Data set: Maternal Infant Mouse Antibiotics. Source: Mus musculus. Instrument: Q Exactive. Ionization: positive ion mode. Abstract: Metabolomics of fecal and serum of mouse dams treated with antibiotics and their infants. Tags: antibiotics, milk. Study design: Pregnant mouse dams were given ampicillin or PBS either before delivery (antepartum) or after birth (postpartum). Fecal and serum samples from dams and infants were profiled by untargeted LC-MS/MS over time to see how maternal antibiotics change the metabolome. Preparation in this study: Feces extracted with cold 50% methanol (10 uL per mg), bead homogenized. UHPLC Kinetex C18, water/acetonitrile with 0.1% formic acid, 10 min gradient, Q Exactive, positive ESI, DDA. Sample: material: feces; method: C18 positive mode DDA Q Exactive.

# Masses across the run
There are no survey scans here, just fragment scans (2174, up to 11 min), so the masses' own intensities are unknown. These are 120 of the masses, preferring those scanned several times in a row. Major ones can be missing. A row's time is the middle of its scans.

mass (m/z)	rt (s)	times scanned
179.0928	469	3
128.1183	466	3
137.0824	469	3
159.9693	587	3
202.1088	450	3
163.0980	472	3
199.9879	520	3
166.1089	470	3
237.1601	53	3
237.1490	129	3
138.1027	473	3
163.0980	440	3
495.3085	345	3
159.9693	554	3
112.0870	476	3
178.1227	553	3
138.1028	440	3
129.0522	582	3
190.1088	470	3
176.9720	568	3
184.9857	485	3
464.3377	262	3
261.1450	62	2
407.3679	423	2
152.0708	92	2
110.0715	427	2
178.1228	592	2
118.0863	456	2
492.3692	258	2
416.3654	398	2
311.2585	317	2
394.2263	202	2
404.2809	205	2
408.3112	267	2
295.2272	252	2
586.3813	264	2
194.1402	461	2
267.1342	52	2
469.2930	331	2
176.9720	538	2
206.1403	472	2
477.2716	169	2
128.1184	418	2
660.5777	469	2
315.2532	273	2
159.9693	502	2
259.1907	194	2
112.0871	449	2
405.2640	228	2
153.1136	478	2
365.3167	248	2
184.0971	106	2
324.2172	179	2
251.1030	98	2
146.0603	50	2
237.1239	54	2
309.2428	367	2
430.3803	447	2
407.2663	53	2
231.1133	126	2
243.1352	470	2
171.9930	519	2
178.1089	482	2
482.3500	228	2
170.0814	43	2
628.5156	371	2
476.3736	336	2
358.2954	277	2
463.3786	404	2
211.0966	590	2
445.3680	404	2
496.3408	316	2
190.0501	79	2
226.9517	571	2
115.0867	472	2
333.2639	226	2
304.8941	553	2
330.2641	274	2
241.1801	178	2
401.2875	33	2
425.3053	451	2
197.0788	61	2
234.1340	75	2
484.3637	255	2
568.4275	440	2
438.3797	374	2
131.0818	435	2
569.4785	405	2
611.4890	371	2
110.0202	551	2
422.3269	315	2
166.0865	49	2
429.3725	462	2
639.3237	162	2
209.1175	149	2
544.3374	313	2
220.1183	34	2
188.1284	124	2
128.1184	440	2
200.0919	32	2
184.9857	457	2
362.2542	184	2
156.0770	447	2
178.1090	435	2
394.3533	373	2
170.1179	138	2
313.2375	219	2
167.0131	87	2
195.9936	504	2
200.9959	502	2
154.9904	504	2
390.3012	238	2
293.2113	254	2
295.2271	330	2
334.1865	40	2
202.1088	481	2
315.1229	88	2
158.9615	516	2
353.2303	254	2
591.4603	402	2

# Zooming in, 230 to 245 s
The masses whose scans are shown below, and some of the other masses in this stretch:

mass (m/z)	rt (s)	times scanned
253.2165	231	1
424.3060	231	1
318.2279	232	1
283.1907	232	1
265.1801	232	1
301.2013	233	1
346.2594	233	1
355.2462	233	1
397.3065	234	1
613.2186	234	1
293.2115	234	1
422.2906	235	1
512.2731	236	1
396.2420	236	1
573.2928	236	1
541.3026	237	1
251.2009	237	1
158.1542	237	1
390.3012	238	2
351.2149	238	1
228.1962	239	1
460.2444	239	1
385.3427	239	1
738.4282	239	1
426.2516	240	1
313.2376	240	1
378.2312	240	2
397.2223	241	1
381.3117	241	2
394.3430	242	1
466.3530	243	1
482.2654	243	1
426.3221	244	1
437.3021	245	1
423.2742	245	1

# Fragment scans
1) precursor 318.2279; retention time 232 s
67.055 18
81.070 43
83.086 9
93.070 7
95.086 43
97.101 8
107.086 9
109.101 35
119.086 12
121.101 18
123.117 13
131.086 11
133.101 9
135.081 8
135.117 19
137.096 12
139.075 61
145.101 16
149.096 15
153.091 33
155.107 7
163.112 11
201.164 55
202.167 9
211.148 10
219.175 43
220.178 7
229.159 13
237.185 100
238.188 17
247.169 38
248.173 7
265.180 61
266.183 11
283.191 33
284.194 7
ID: C16H32NO5+; most likely C16H28O5 as [M+NH4]+. No structure assigned. (p = 0.99).
Peak assignments:
  m/z 283.191 C16H27O4+ (H2O + NH3 lost)
  m/z 265.180 C16H25O3+ (2 H2O + NH3 lost)
  m/z 247.169 C16H23O2+
  m/z 237.185 C15H25O2+
  m/z 229.159 C16H21O+
  m/z 219.175 C15H23O+
  m/z 201.164 C15H21+
  m/z 163.112 C11H15O+
  m/z 155.107 C9H15O2+
  m/z 153.091 C9H13O2+
  m/z 149.096 C10H13O+
  m/z 145.101 C11H13+
  m/z 139.075 C8H11O2+
  m/z 137.096 C9H13O+
  m/z 135.081 C9H11O+
  m/z 131.086 C10H11+
  m/z 123.117 C9H15+
  m/z 119.086 C9H11+
  m/z 109.101 C8H13+
  m/z 107.086 C8H11+
  m/z 97.101 C7H13+
  m/z 95.086 C7H11+
  m/z 93.070 C7H9+
  m/z 83.086 C6H11+
  m/z 81.070 C6H9+
  m/z 67.055 C5H7+

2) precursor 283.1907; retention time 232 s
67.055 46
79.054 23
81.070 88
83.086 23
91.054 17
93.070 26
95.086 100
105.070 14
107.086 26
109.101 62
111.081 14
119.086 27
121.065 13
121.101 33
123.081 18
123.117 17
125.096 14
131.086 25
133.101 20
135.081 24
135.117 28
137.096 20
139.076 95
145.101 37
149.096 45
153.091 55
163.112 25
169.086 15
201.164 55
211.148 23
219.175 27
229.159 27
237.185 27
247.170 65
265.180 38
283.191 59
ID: Comes out with scan 1, and the two masses fit one molecule, C16H28O5, as [M+NH4]+ there and [M+H-H2O]+ here. That would make the ion C16H27O4+.
Peak assignments:
  m/z 283.191 C16H27O4+ precursor
  m/z 265.180 C16H25O3+ (H2O lost)
  m/z 247.170 C16H23O2+ (2 H2O lost)
  m/z 237.185 C15H25O2+ (CH2O2 lost)
  m/z 229.159 C16H21O+ (3 H2O lost)
  m/z 219.175 C15H23O+ (CH2O2 + H2O lost)
  m/z 211.148 C16H19+
  m/z 201.164 C15H21+
  m/z 169.086 C9H13O3+
  m/z 163.112 C11H15O+
  m/z 153.091 C9H13O2+
  m/z 149.096 C10H13O+
  m/z 145.101 C11H13+
  m/z 139.076 C8H11O2+
  m/z 137.096 C9H13O+
  m/z 135.081 C9H11O+
  m/z 131.086 C10H11+
  m/z 125.096 C8H13O+
  m/z 123.117 C9H15+
  m/z 123.081 C8H11O+
  m/z 121.065 C8H9O+
  m/z 119.086 C9H11+
  m/z 111.081 C7H11O+
  m/z 109.101 C8H13+
  m/z 107.086 C8H11+
  m/z 105.070 C8H9+
  m/z 95.086 C7H11+
  m/z 93.070 C7H9+
  m/z 91.054 C7H7+
  m/z 83.086 C6H11+
  m/z 81.070 C6H9+
  m/z 79.054 C6H7+
  m/z 67.055 C5H7+

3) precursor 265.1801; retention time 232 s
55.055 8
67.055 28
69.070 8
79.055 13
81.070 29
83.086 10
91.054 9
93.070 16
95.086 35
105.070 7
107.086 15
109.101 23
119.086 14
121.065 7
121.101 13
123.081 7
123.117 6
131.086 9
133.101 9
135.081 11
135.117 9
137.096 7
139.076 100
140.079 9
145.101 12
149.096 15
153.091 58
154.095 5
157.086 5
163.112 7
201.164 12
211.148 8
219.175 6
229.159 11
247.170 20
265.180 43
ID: Comes out with scan 1, and the two masses fit one molecule, C16H28O5, as [M+NH4]+ there and [M+H-2H2O]+ here. So this ion is probably C16H25O3+.
Peak assignments:
  m/z 265.180 C16H25O3+ precursor
  m/z 247.170 C16H23O2+ (H2O lost)
  m/z 229.159 C16H21O+ (2 H2O lost)
  m/z 219.175 C15H23O+ (CH2O2 lost)
  m/z 211.148 C16H19+ (3 H2O lost)
  m/z 201.164 C15H21+ (CH2O2 + H2O lost)
  m/z 163.112 C11H15O+
  m/z 157.086 C8H13O3+
  m/z 153.091 C9H13O2+
  m/z 149.096 C10H13O+
  m/z 145.101 C11H13+
  m/z 139.076 C8H11O2+
  m/z 137.096 C9H13O+
  m/z 135.081 C9H11O+
  m/z 131.086 C10H11+
  m/z 123.117 C9H15+
  m/z 123.081 C8H11O+
  m/z 121.065 C8H9O+
  m/z 119.086 C9H11+
  m/z 109.101 C8H13+
  m/z 107.086 C8H11+
  m/z 105.070 C8H9+
  m/z 95.086 C7H11+
  m/z 93.070 C7H9+
  m/z 91.054 C7H7+
  m/z 83.086 C6H11+
  m/z 81.070 C6H9+
  m/z 79.055 C6H7+
  m/z 69.070 C5H9+
  m/z 67.055 C5H7+
  m/z 55.055 C4H7+

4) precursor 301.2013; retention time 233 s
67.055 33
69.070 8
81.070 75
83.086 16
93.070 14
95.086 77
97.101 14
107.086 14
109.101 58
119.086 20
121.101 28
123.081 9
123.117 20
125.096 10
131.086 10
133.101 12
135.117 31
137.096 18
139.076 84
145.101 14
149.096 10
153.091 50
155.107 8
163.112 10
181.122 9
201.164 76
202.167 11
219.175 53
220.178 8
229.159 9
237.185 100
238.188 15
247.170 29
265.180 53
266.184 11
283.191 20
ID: Appears at about the same time as scan 1, and the two masses fit one molecule, C16H28O5, as [M+NH4]+ there and [M+H]+ here. So this ion is probably C16H29O5+.
Peak assignments:
  m/z 283.191 C16H27O4+ (H2O lost)
  m/z 265.180 C16H25O3+ (2 H2O lost)
  m/z 247.170 C16H23O2+ (3 H2O lost)
  m/z 237.185 C15H25O2+ (CH2O2 + H2O lost)
  m/z 229.159 C16H21O+
  m/z 219.175 C15H23O+
  m/z 201.164 C15H21+
  m/z 181.122 C11H17O2+
  m/z 163.112 C11H15O+
  m/z 155.107 C9H15O2+
  m/z 149.096 C10H13O+
  m/z 145.101 C11H13+
  m/z 137.096 C9H13O+
  m/z 131.086 C10H11+
  m/z 123.117 C9H15+
  m/z 123.081 C8H11O+
  m/z 119.086 C9H11+
  m/z 109.101 C8H13+
  m/z 107.086 C8H11+
  m/z 97.101 C7H13+
  m/z 95.086 C7H11+
  m/z 93.070 C7H9+
  m/z 83.086 C6H11+
  m/z 81.070 C6H9+
  m/z 69.070 C5H9+
  m/z 67.055 C5H7+

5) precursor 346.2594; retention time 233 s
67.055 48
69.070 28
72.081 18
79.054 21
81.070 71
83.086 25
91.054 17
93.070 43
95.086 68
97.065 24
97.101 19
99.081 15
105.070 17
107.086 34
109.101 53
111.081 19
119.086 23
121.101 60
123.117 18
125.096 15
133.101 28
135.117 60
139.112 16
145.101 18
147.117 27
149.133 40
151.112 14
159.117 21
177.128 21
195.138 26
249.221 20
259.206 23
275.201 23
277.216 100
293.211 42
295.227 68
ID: Tentative composition C18H36NO5+. (p = 0.66).
Peak assignments:
  m/z 293.211 C18H29O3+ (2 H2O + NH3 lost)
  m/z 275.201 C18H27O2+
  m/z 249.221 C17H29O+
  m/z 177.128 C12H17O+
  m/z 159.117 C12H15+
  m/z 151.112 C10H15O+
  m/z 149.133 C11H17+
  m/z 147.117 C11H15+
  m/z 145.101 C11H13+
  m/z 139.112 C9H15O+
  m/z 125.096 C8H13O+
  m/z 123.117 C9H15+
  m/z 119.086 C9H11+
  m/z 111.081 C7H11O+
  m/z 109.101 C8H13+
  m/z 107.086 C8H11+
  m/z 105.070 C8H9+
  m/z 99.081 C6H11O+
  m/z 97.101 C7H13+
  m/z 97.065 C6H9O+
  m/z 95.086 C7H11+
  m/z 93.070 C7H9+
  m/z 91.054 C7H7+
  m/z 83.086 C6H11+
  m/z 81.070 C6H9+
  m/z 79.054 C6H7+
  m/z 72.081 C4H10N+
  m/z 69.070 C5H9+
  m/z 67.055 C5H7+

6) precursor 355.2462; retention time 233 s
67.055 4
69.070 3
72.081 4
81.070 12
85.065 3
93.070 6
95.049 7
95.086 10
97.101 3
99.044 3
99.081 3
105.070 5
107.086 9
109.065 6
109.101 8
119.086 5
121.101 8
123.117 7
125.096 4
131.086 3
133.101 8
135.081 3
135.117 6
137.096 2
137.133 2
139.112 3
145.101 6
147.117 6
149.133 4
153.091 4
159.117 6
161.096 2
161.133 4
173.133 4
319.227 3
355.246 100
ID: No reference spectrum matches. Formula: undetermined. Fragments with one fitting formula: 173.133 C13H17+, 161.133 C12H17+, 159.117 C12H15+, 153.091 C9H13O2+, 149.133 C11H17+, 147.117 C11H15+, 145.101 C11H13+, 139.112 C9H15O+, 137.133 C10H17+, 137.096 C9H13O+, 135.081 C9H11O+, 131.086 C10H11+, 125.096 C8H13O+, 123.117 C9H15+, 119.086 C9H11+, 109.101 C8H13+, 109.065 C7H9O+, 107.086 C8H11+, 105.070 C8H9+, 99.081 C6H11O+, 99.044 C5H7O2+, 97.101 C7H13+, 95.086 C7H11+, 95.049 C6H7O+, 93.070 C7H9+, 85.065 C5H9O+, 81.070 C6H9+, 72.081 C4H10N+, 69.070 C5H9+, 67.055 C5H7+.

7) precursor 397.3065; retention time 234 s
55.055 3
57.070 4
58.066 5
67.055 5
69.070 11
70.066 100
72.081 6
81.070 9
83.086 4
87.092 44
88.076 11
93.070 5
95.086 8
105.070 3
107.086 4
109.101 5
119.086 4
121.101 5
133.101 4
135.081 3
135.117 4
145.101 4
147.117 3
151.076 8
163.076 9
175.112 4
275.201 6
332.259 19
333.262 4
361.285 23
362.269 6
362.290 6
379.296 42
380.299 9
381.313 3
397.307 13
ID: Tentative composition C22H41N2O4+. (p = 0.73).
Peak assignments:
  m/z 397.307 C22H41N2O4+ precursor
  m/z 379.296 C22H39N2O3+ (H2O lost)
  m/z 362.269 C22H36NO3+ (H2O + NH3 lost)
  m/z 361.285 C22H37N2O2+ (2 H2O lost)
  m/z 332.259 C21H34NO2+
  m/z 163.076 C10H11O2+
  m/z 151.076 C9H11O2+
  m/z 109.101 C8H13+
  m/z 107.086 C8H11+
  m/z 95.086 C7H11+
  m/z 93.070 C7H9+
  m/z 88.076 C4H10NO+
  m/z 87.092 C4H11N2+
  m/z 83.086 C6H11+
  m/z 81.070 C6H9+
  m/z 72.081 C4H10N+
  m/z 70.066 C4H8N+
  m/z 69.070 C5H9+
  m/z 67.055 C5H7+
  m/z 58.066 C3H8N+
  m/z 57.070 C4H9+

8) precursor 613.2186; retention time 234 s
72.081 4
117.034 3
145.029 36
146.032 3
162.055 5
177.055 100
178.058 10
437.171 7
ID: Tentative composition C34H33N2O9+. (p = 0.63).
Peak assignments:
  m/z 437.171 C24H25N2O6+
  m/z 177.055 C10H9O3+
  m/z 162.055 C9H8NO2+
  m/z 145.029 C9H5O2+
  m/z 72.081 C4H10N+

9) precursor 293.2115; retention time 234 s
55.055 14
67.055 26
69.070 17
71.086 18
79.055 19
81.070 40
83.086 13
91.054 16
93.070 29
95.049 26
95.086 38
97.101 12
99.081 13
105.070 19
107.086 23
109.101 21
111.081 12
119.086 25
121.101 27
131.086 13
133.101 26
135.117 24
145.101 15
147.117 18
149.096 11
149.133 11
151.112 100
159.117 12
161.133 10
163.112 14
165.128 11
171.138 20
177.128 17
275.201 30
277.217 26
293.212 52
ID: Ion formula C18H29O3+; adduct and structure open. (p = 1.00).
Peak assignments:
  m/z 293.212 C18H29O3+ precursor
  m/z 275.201 C18H27O2+ (H2O lost)
  m/z 177.128 C12H17O+
  m/z 171.138 C10H19O2+
  m/z 165.128 C11H17O+
  m/z 163.112 C11H15O+
  m/z 161.133 C12H17+
  m/z 159.117 C12H15+
  m/z 151.112 C10H15O+
  m/z 149.133 C11H17+
  m/z 149.096 C10H13O+
  m/z 147.117 C11H15+
  m/z 145.101 C11H13+
  m/z 131.086 C10H11+
  m/z 119.086 C9H11+
  m/z 111.081 C7H11O+
  m/z 109.101 C8H13+
  m/z 107.086 C8H11+
  m/z 105.070 C8H9+
  m/z 99.081 C6H11O+
  m/z 97.101 C7H13+
  m/z 95.086 C7H11+
  m/z 95.049 C6H7O+
  m/z 93.070 C7H9+
  m/z 91.054 C7H7+
  m/z 83.086 C6H11+
  m/z 81.070 C6H9+
  m/z 79.055 C6H7+
  m/z 71.086 C5H11+
  m/z 69.070 C5H9+
  m/z 67.055 C5H7+
  m/z 55.055 C4H7+

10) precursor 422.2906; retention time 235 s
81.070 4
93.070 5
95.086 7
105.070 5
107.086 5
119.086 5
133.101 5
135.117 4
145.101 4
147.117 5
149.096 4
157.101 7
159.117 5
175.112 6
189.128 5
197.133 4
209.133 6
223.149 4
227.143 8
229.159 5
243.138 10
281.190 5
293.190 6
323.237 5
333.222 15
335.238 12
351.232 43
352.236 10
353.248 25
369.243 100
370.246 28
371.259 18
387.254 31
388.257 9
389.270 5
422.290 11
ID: [M+NH4]+ of C24H36O5; a weak lead is 3a-7,12-diketo-cholanic-acid, CC(CCC(=O)O)C1CCC2C3C(=O)CC4CC(O)CCC4(C)C3CC(=O)C12C or something close to it. (p = 0.63). Likely class: Steroids and steroid derivatives.
Peak assignments:
  m/z 422.290 C24H40NO5+ precursor
  m/z 387.254 C24H35O4+ (H2O + NH3 lost)
  m/z 369.243 C24H33O3+ (2 H2O + NH3 lost)
  m/z 351.232 C24H31O2+
  m/z 333.222 C24H29O+
  m/z 323.237 C23H31O+
  m/z 293.190 C21H25O+
  m/z 229.159 C16H21O+
  m/z 227.143 C16H19O+
  m/z 223.149 C17H19+
  m/z 209.133 C16H17+
  m/z 197.133 C15H17+
  m/z 189.128 C13H17O+
  m/z 175.112 C12H15O+
  m/z 159.117 C12H15+
  m/z 157.101 C12H13+
  m/z 149.096 C10H13O+
  m/z 147.117 C11H15+
  m/z 145.101 C11H13+
  m/z 119.086 C9H11+
  m/z 107.086 C8H11+
  m/z 105.070 C8H9+
  m/z 95.086 C7H11+
  m/z 93.070 C7H9+
  m/z 81.070 C6H9+
Ranked candidates for C24H36O5 [M+NH4]+:
  3a-7,12-diketo-cholanic-acid, CC(CCC(=O)O)C1CCC2C3C(=O)CC4CC(O)CCC4(C)C3CC(=O)C12C, p=0.33
  3alpha-Hydroxy-1,7-dioxo-5beta-cholan-24-oic Acid, CC(CCC(=O)O)C1CCC2C3C(=O)CC4CC(O)CC(=O)C4(C)C3CCC12C, p=0.05
  CC(CCC(=O)O)C1CCC2C3CC(=O)C4CC(=O)CCC4(C)C3CC(O)C12C, p=0.03
  other, p=0.59

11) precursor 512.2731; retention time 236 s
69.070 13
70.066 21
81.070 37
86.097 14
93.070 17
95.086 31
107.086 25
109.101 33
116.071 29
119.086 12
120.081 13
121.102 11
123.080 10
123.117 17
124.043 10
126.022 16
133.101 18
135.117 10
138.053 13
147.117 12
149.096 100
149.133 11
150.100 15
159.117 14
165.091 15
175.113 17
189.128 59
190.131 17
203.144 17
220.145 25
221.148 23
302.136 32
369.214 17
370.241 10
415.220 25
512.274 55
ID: C26H39N3NaO6+; most likely C26H39N3O6 as [M+Na]+. No structure assigned. (p = 0.74). Likely class: Carboxylic acids and derivatives. Another ion of the same compound would help confirm this.
Peak assignments:
  m/z 512.274 C26H39N3NaO6+ precursor
  m/z 415.220 C21H32N2NaO5+ (C5H7NO lost)
  m/z 369.214 C19H31NO6+•
  m/z 302.136 C15H21NNaO4+
  m/z 220.145 C12H18N3O+
  m/z 203.144 C14H19O+
  m/z 189.128 C13H17O+
  m/z 175.113 C12H15O+
  m/z 165.091 C10H13O2+
  m/z 159.117 C12H15+
  m/z 149.133 C11H17+
  m/z 149.096 C10H13O+
  m/z 147.117 C11H15+
  m/z 138.053 C5H9NNaO2+
  m/z 123.117 C9H15+
  m/z 123.080 C8H11O+
  m/z 120.081 C8H10N+
  m/z 119.086 C9H11+
  m/z 116.071 C5H10NO2+
  m/z 109.101 C8H13+
  m/z 107.086 C8H11+
  m/z 95.086 C7H11+
  m/z 93.070 C7H9+
  m/z 86.097 C5H12N+
  m/z 81.070 C6H9+
  m/z 70.066 C4H8N+
  m/z 69.070 C5H9+

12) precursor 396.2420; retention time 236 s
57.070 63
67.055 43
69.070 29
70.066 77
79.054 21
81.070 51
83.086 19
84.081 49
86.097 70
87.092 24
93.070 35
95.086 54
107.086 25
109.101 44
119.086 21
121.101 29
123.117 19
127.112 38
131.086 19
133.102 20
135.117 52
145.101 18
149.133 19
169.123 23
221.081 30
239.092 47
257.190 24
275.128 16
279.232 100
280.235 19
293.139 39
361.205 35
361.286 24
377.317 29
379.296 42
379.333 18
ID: Tentative composition C18H38NO6S+. Another ion of the same compound would help confirm this. (p = 0.78).
Peak assignments:
  m/z 361.205 C18H33O5S+ (H2O + NH3 lost)
  m/z 169.123 C10H17O2+
  m/z 149.133 C11H17+
  m/z 145.101 C11H13+
  m/z 131.086 C10H11+
  m/z 127.112 C8H15O+
  m/z 123.117 C9H15+
  m/z 119.086 C9H11+
  m/z 109.101 C8H13+
  m/z 107.086 C8H11+
  m/z 95.086 C7H11+
  m/z 93.070 C7H9+
  m/z 86.097 C5H12N+
  m/z 84.081 C5H10N+
  m/z 83.086 C6H11+
  m/z 81.070 C6H9+
  m/z 79.054 C6H7+
  m/z 70.066 C4H8N+
  m/z 69.070 C5H9+
  m/z 67.055 C5H7+
  m/z 57.070 C4H9+

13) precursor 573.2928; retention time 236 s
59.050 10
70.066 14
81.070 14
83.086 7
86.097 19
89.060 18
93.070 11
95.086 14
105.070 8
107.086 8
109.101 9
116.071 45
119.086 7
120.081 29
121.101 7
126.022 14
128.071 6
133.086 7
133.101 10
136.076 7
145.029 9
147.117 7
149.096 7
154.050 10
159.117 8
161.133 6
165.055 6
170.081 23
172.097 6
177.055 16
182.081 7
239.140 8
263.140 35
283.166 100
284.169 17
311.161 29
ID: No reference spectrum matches. Ranked ion formulas (unconfirmed): C29H41N4O8+ 0.15. Fragments with one fitting formula: 172.097 C8H14NO3+, 170.081 C8H12NO3+, 161.133 C12H17+, 159.117 C12H15+, 154.050 C7H8NO3+, 149.096 C10H13O+, 147.117 C11H15+, 136.076 C8H10NO+, 128.071 C6H10NO2+, 120.081 C8H10N+, 119.086 C9H11+, 116.071 C5H10NO2+, 109.101 C8H13+, 107.086 C8H11+, 105.070 C8H9+, 95.086 C7H11+, 93.070 C7H9+, 89.060 C4H9O2+, 86.097 C5H12N+, 83.086 C6H11+, 81.070 C6H9+, 70.066 C4H8N+, 59.050 C3H7O+. Commonly read as 120.081 (phenylalanine immonium), 89.060 (polyethylene glycol unit), 86.097 (leucine or isoleucine immonium), though other structures fit.

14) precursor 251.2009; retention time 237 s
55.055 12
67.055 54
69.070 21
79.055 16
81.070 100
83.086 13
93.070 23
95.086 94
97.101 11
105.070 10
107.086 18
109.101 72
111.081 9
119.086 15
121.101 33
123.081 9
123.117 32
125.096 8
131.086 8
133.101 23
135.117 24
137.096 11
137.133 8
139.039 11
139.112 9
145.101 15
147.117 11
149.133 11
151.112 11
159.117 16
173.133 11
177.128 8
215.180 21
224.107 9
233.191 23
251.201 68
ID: Ion formula C16H27O2+; adduct and structure open. (p = 1.00).
Peak assignments:
  m/z 251.201 C16H27O2+ precursor
  m/z 233.191 C16H25O+ (H2O lost)
  m/z 215.180 C16H23+ (2 H2O lost)
  m/z 177.128 C12H17O+ (C4H10O lost)
  m/z 173.133 C13H17+
  m/z 151.112 C10H15O+
  m/z 149.133 C11H17+
  m/z 147.117 C11H15+
  m/z 139.112 C9H15O+
  m/z 137.133 C10H17+
  m/z 137.096 C9H13O+
  m/z 131.086 C10H11+
  m/z 125.096 C8H13O+
  m/z 123.117 C9H15+
  m/z 123.081 C8H11O+
  m/z 119.086 C9H11+
  m/z 111.081 C7H11O+
  m/z 109.101 C8H13+
  m/z 107.086 C8H11+
  m/z 105.070 C8H9+
  m/z 97.101 C7H13+
  m/z 95.086 C7H11+
  m/z 93.070 C7H9+
  m/z 83.086 C6H11+
  m/z 81.070 C6H9+
  m/z 79.055 C6H7+
  m/z 69.070 C5H9+
  m/z 67.055 C5H7+
  m/z 55.055 C4H7+

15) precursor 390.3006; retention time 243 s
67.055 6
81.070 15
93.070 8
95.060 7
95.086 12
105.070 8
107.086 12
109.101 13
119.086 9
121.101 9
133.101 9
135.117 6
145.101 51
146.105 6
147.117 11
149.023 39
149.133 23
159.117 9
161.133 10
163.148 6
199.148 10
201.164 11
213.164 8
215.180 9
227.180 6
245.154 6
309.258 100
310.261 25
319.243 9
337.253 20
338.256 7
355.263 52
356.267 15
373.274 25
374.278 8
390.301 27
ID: Ion formula C24H40NO3+; adduct and structure open. (p = 0.98). Likely class: Steroids and steroid derivatives.
Peak assignments:
  m/z 390.301 C24H40NO3+ precursor
  m/z 373.274 C24H37O3+ (NH3 lost)
  m/z 355.263 C24H35O2+ (H2O + NH3 lost)
  m/z 337.253 C24H33O+ (2 H2O + NH3 lost)
  m/z 319.243 C24H31+
  m/z 309.258 C23H33+
  m/z 245.154 C16H21O2+
  m/z 227.180 C17H23+
  m/z 215.180 C16H23+
  m/z 213.164 C16H21+
  m/z 201.164 C15H21+
  m/z 199.148 C15H19+
  m/z 163.148 C12H19+
  m/z 161.133 C12H17+
  m/z 159.117 C12H15+
  m/z 149.133 C11H17+
  m/z 149.023 C8H5O3+
  m/z 147.117 C11H15+
  m/z 145.101 C11H13+
  m/z 119.086 C9H11+
  m/z 109.101 C8H13+
  m/z 107.086 C8H11+
  m/z 105.070 C8H9+
  m/z 95.086 C7H11+
  m/z 93.070 C7H9+
  m/z 81.070 C6H9+
  m/z 67.055 C5H7+

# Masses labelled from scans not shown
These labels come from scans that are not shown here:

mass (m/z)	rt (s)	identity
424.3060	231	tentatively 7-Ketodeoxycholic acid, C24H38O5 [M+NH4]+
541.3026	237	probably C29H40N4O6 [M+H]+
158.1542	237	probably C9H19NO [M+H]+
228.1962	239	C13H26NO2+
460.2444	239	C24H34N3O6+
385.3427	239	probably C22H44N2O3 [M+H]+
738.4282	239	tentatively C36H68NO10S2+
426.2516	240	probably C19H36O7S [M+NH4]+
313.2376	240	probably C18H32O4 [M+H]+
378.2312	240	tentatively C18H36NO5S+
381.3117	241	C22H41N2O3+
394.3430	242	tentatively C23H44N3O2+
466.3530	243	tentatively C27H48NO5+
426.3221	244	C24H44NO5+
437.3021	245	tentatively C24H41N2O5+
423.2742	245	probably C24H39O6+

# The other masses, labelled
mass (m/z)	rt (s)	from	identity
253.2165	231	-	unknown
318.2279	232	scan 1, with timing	probably [M+NH4]+ of the molecule that gives 301.2013 (C16H28O5)
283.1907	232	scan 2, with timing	probably [M+H-H2O]+ of the molecule that gives 301.2013 (C16H28O5)
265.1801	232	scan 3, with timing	probably [M+H-2H2O]+ of the molecule that gives 301.2013 (C16H28O5)
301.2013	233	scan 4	probably C16H28O5 [M+H]+
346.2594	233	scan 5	tentatively C18H36NO5+
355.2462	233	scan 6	unknown
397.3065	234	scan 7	tentatively C22H41N2O4+
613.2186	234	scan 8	tentatively C34H33N2O9+
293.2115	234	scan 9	C18H29O3+
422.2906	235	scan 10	tentatively 3a-7,12-diketo-cholanic-acid or an isomer, C24H36O5 [M+NH4]+
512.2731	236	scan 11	probably C26H39N3O6 [M+Na]+
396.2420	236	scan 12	tentatively C18H38NO6S+
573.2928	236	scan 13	unknown
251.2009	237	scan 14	C16H27O2+
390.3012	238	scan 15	C24H40NO3+
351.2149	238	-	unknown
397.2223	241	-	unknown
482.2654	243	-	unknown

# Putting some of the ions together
- At 233 s, 4 masses probably come from one molecule, C16H28O5: 301.2013 [M+H]+, 318.2279 [M+NH4]+, 283.1907 [M+H-H2O]+ and 265.1801 [M+H-2H2O]+.